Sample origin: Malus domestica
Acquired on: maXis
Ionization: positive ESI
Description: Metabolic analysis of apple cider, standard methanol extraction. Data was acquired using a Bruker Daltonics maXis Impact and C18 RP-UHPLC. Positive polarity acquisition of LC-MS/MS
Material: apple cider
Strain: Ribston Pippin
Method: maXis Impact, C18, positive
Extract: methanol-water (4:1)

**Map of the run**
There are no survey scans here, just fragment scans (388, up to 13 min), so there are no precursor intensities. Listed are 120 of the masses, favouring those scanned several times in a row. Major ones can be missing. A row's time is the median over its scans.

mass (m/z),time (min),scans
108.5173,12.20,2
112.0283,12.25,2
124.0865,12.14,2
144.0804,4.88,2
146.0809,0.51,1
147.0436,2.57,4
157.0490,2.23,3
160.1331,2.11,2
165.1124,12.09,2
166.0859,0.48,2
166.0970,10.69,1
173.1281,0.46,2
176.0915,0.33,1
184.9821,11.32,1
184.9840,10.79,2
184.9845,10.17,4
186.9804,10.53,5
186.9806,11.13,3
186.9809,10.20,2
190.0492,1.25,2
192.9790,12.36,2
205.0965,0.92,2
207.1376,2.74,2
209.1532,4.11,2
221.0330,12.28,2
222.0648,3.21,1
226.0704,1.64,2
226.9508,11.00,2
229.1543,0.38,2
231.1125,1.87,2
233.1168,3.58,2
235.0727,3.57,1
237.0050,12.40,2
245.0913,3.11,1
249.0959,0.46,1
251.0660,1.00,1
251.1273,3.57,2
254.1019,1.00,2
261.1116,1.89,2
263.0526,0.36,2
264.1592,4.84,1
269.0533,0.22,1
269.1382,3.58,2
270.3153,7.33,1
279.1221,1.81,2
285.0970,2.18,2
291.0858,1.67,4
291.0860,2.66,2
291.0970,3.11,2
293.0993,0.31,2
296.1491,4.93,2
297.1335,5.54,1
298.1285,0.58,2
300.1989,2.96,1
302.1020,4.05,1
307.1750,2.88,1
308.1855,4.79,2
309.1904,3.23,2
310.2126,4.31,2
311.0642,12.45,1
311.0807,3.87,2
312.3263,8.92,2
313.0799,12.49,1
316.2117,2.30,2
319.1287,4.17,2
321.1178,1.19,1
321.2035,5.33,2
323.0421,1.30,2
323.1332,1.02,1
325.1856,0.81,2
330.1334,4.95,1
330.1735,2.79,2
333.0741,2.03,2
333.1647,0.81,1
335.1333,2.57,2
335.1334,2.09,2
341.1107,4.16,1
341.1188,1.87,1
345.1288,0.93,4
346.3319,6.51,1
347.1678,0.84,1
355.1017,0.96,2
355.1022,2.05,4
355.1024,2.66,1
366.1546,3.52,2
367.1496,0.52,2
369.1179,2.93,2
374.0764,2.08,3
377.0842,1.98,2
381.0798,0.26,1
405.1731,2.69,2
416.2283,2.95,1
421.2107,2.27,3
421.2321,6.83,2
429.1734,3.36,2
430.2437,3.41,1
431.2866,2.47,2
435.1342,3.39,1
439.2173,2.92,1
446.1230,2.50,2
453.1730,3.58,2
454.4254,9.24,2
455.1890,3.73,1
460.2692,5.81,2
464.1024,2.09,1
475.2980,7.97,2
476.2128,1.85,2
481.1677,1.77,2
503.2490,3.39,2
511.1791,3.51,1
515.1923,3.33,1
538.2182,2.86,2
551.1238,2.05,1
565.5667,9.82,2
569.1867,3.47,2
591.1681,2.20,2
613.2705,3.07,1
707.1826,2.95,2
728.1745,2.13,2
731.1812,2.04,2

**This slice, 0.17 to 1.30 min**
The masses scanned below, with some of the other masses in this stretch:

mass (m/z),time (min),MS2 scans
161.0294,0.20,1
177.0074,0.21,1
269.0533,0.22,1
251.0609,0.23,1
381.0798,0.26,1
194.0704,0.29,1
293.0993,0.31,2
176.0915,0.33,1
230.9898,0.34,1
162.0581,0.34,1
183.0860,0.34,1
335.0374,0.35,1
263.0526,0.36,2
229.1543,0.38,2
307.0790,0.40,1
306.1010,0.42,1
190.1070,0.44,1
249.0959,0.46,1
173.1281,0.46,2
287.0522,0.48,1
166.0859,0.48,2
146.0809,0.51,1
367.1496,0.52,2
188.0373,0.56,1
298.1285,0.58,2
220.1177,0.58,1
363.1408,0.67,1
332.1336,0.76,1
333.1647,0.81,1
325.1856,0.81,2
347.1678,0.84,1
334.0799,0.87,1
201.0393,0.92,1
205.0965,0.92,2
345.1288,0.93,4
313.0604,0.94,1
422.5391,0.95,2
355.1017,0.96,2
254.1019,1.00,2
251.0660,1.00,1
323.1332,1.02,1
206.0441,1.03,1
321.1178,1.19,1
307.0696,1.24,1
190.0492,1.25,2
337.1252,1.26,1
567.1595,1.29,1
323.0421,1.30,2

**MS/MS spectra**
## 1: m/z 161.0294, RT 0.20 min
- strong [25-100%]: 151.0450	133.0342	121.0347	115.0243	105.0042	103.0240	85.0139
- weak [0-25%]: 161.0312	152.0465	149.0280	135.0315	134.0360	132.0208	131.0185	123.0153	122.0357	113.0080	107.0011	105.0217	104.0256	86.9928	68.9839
Reads as magnesium adduct ion (MgC4H9O5+).

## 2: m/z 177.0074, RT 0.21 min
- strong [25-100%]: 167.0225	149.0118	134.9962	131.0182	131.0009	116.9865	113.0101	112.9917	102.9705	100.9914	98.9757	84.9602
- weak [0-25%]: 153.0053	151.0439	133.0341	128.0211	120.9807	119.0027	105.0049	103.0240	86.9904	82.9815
Reads as calcium adduct ion (CaC4H9O5+).

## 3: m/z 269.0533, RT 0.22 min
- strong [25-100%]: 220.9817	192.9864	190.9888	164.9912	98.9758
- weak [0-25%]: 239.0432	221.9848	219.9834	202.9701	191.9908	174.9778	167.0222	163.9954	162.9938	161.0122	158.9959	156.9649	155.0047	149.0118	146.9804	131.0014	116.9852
Reads as calcium adduct ion (CaC6H14N4O4Na+).

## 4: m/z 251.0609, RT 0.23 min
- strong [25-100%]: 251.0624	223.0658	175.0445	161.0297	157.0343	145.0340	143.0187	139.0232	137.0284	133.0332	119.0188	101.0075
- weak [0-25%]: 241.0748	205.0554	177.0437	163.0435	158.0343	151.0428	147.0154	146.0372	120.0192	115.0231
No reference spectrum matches. No formula scored well. Neutral losses: CO to 223.0658, CH2O2 to 205.0554, C5H8O4 to 119.0188.

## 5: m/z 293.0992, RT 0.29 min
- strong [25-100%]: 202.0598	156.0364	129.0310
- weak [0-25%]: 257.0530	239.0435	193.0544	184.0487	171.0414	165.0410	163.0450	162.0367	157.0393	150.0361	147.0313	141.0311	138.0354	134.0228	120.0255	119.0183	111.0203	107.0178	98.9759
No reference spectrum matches. No formula scored well.

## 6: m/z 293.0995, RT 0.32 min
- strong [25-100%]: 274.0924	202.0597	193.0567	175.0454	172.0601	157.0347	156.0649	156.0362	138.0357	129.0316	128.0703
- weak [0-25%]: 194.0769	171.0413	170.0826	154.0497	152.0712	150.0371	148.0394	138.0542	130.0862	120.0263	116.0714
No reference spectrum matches. No formula scored well. Low-mass fragments fit 154.0497 C7H8NO3+, 130.0862 C6H12NO2+, 128.0703 C6H10NO2+.

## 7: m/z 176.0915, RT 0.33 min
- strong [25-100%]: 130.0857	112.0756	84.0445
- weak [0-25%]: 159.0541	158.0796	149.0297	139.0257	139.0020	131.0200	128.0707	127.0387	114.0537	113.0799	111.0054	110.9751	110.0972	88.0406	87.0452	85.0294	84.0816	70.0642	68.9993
Tentative composition C7H14NO4+. The call may need more than this one scan.
Assigned peaks:
70.0642: C4H8N+
84.0445: C4H6NO+
112.0756: C6H10NO+
114.0537: C5H8NO2+
127.0387: C6H7O3+
128.0707: C6H10NO2+
130.0857: C6H12NO2+
Possible structures for C7H13NO4 [M+H]+ (probability):
2-(ethylamino)pentanedioic acid, CCNC(CCC(=O)O)C(=O)O 35%
other 65%

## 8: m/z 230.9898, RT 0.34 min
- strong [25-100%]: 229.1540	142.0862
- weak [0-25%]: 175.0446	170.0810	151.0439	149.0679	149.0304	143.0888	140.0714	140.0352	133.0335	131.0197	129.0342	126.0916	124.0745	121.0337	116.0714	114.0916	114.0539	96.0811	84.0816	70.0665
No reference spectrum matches. No formula scored well.

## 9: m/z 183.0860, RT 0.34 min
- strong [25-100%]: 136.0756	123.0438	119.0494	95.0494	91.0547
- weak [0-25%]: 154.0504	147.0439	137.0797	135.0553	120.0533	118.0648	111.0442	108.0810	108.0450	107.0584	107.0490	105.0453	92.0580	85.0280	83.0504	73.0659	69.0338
The ion is C6H15O6+. Some main peaks are unassigned, so the spectrum may be mixed.

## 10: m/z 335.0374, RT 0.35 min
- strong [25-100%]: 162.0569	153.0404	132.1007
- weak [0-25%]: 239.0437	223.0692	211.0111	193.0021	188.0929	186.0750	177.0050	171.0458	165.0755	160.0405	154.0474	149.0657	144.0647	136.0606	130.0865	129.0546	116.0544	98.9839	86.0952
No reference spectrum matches. No formula scored well. Low-mass fragments fit 144.0647 C6H10NO3+, 130.0865 C6H12NO2+, 129.0546 C6H9O3+.

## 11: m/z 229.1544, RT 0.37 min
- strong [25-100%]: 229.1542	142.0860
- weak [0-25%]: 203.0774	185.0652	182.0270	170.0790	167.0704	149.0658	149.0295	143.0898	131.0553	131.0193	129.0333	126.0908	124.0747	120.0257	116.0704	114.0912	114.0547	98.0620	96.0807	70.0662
[M]+ of C11H21N2O3; best candidate, uncertain: Tmap, CC(C(=O)N1CCCC1C(=O)[O-])[N+](C)(C)C. This scan alone may not settle the call.
Assigned peaks:
96.0807: C6H10N+
114.0547: C5H8NO2+
124.0747: C7H10NO+
142.0860: C7H12NO2+
229.1542: precursor
Possible structures for C11H20N2O3 [M]+ (probability):
Tmap, CC(C(=O)N1CCCC1C(=O)[O-])[N+](C)(C)C 60%
other 40%

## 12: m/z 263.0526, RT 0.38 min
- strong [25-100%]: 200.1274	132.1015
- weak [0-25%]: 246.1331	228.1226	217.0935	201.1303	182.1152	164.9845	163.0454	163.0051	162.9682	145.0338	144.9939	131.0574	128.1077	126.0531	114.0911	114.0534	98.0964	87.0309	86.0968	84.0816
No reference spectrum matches. No formula scored well. Low-mass fragments fit 114.0911 C6H12NO+, 86.0968 C5H12N+.

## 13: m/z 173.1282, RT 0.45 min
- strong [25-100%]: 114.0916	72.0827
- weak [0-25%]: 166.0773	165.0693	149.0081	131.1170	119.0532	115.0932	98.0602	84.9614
[M+H]+ of C8H16N2O2, probably N-(4-acetamidobutyl)acetamide, CC(=O)NCCCCNC(C)=O. Class: Carboxylic acids and derivatives. This scan alone may not settle the call.
Assigned peaks:
98.0602: C5H8NO+
114.0916: C6H12NO+
131.1170: C6H15N2O+
Possible structures for C8H16N2O2 [M+H]+ (probability):
N-(4-acetamidobutyl)acetamide, CC(=O)NCCCCNC(C)=O 73%
other 27%

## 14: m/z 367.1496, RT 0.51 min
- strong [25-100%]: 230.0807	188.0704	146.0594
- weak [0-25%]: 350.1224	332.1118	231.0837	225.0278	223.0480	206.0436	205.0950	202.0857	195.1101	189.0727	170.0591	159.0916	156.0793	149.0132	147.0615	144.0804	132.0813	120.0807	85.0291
Ion C17H23N2O7+, likely [M+H]+ of C17H22N2O7; structure open.
Assigned peaks:
120.0807: C8H10N+
144.0804: C10H10N+
146.0594: C9H8NO+
170.0591: C11H8NO+
188.0704: C11H10NO2+
202.0857: C12H12NO2+
230.0807: C13H12NO3+
350.1224: C17H20NO7+
Possible structures for C17H22N2O7 [M+H]+ (probability):
Tryptophan 2-C-mannoside, NC(Cc1c(C2OC(CO)C(O)C(O)C2O)[nH]c2ccccc12)C(=O)O 29%
1-beta-D-Glucopyranosyl-L-tryptophan, NC(Cc1cn(C2OC(CO)C(O)C(O)C2O)c2ccccc12)C(=O)O 9%
NC(Cc1c[nH]c2ccccc12)C(=O)OC1C(O)OC(CO)C(O)C1O 4%
other 58%

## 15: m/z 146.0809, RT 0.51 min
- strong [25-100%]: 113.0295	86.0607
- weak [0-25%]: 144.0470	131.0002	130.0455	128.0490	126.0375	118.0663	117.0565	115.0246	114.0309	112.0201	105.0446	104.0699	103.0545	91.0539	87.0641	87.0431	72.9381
[M+H]+ of C6H11NO3; best candidate, uncertain: 4-acetamidobutanoate, CC(=O)NCCCC(=O)O.

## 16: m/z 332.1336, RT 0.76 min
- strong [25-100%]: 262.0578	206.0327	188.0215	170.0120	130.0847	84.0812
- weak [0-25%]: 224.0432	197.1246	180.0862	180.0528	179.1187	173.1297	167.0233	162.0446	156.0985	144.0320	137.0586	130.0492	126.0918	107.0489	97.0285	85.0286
Tentative composition C14H22NO8+. The call may need more than this one scan. Some main peaks are unassigned, so the spectrum may be mixed.

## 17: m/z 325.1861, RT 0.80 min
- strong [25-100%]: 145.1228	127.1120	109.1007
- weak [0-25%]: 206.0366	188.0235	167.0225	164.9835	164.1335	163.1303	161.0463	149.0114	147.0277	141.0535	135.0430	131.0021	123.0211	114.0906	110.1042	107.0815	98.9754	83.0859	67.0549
Ion C14H29O8+, likely [M+H]+ of C14H28O8; structure open. This ion alone may not settle the call.
Assigned peaks:
67.0549: C5H7+
83.0859: C6H11+
109.1007: C8H13+
127.1120: C8H15O+
135.0430: C8H7O2+
141.0535: C7H9O3+
145.1228: C8H17O2+
147.0277: C5H7O5+

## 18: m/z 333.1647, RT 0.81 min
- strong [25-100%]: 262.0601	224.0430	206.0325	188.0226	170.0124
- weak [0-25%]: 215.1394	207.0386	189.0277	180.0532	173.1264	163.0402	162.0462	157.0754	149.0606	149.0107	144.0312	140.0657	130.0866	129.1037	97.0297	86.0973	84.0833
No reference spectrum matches. No formula scored well. Neutral losses: C8H13NO5 to 130.0866. Low-mass fragments fit 130.0866 C6H12NO2+.

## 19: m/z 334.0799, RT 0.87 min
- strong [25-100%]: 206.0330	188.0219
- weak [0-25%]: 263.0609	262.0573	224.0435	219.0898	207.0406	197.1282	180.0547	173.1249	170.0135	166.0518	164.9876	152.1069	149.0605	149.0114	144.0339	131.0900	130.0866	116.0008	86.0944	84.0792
Likely metal adduct ion.

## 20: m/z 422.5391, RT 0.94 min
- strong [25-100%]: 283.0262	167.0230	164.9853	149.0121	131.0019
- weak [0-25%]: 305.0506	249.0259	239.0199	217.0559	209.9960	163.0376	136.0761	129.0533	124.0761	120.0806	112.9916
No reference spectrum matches. No formula scored well. Low-mass fragments fit 136.0761 C8H10NO+, 124.0761 C7H10NO+, 120.0806 C8H10N+.

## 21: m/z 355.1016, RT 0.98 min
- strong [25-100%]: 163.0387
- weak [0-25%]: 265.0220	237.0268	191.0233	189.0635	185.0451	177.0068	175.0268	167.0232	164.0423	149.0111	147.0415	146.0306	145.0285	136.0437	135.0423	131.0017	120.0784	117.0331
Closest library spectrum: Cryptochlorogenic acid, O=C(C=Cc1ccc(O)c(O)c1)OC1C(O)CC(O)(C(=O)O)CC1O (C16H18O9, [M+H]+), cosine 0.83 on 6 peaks; too weak to name it. No formula scored well.

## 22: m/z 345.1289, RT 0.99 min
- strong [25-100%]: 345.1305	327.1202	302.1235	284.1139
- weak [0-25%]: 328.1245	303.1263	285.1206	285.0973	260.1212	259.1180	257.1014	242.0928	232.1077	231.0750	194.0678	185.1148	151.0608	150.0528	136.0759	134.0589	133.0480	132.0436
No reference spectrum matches. No formula scored well. Neutral losses: HNCO to 302.1235. Low-mass fragments fit 136.0759 C8H10NO+.

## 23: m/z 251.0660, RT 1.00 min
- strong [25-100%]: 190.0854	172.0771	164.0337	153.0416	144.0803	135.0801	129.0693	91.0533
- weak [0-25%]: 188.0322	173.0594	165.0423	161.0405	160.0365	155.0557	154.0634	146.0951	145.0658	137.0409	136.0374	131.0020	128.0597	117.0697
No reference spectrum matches. Formula candidates: C11H11N2O5+, score 0.72. Top candidate: [M+H]+ of C11H10N2O5. If C11H11N2O5+: fragment formulas: 164.0337 C8H6NO3+, 144.0803 C10H10N+, 135.0801 C9H11O+, 129.0693 C10H9+, 117.0697 C9H9+, 91.0533 C7H7+.

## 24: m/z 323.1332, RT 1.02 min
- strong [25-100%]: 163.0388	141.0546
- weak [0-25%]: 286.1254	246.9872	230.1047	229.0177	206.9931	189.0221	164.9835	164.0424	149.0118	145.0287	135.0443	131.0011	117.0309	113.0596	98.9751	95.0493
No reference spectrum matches. No formula scored well. Low-mass fragments fit 141.0546 C7H9O3+, 113.0596 C6H9O2+, 95.0493 C6H7O+.

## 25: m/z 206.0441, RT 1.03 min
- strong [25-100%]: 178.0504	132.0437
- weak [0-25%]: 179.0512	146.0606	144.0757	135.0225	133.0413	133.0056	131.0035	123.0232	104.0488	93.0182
[M+H]+ of C10H7NO4; best candidate, uncertain: xanthurenic acid, O=C(O)c1cc(O)c2cccc(O)c2n1. Class: Quinolines and derivatives. This scan alone may not settle the call.
Assigned peaks:
104.0488: C7H6N+
132.0437: C8H6NO+
178.0504: C9H8NO3+
Possible structures for C10H7NO4 [M+H]+ (probability):
xanthurenic acid, O=C(O)c1cc(O)c2cccc(O)c2n1 70%
other 30%

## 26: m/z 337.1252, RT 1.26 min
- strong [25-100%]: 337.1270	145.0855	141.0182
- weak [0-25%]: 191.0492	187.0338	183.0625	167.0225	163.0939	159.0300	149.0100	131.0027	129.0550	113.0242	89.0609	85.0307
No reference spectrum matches. No formula scored well. Low-mass fragments fit 145.0855 C7H13O3+, 141.0182 C6H5O4+.

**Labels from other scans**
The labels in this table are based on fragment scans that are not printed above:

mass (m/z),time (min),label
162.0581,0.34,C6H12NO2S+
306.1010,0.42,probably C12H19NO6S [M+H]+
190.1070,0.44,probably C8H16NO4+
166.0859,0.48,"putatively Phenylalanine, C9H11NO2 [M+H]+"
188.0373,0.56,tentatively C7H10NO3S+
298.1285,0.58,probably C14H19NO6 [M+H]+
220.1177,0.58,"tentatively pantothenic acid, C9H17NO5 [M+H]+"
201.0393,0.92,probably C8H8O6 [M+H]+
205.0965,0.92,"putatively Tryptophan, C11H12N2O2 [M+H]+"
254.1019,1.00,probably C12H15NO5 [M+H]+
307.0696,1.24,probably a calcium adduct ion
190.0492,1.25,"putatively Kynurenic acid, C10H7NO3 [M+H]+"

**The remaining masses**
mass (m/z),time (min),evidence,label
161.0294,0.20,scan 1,probably a magnesium adduct ion
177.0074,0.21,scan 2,probably a calcium adduct ion
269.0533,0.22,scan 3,probably a calcium adduct ion
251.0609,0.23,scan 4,not assigned
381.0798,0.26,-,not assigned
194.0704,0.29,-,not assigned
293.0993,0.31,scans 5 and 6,not assigned
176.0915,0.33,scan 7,tentatively C7H14NO4+
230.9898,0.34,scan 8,not assigned
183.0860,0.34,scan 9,probably C6H15O6+ (the spectrum may be mixed)
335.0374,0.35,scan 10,not assigned
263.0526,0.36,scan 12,not assigned
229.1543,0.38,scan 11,"tentatively Tmap, C11H21N2O3 [M]+"
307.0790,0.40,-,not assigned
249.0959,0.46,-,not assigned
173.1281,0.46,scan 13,"likely N-(4-acetamidobutyl)acetamide, C8H16N2O2 [M+H]+"
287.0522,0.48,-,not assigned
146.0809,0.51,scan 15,"tentatively 4-acetamidobutanoate, C6H11NO3 [M+H]+"
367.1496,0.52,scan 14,probably C17H22N2O7 [M+H]+
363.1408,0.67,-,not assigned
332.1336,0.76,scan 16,tentatively C14H22NO8+ (the spectrum may be mixed)
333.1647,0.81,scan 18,not assigned
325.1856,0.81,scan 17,probably C14H28O8 [M+H]+
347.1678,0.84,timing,probably [M+Na]+ of the molecule that gives 325.1856 (C14H28O8)
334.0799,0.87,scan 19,probably a metal adduct ion
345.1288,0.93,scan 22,not assigned
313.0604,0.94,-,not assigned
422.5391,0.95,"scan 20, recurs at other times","not assigned (perhaps background, or a peak's tail)"
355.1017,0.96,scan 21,not assigned
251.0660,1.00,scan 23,not assigned
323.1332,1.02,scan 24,not assigned
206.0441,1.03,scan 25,"tentatively xanthurenic acid, C10H7NO4 [M+H]+"
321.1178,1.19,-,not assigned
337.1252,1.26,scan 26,not assigned
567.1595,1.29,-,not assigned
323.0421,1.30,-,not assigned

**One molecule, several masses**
- At 0.81 min, 2 masses probably come from one molecule, C14H28O8: 325.1856 [M+H]+ and 347.1678 [M+Na]+.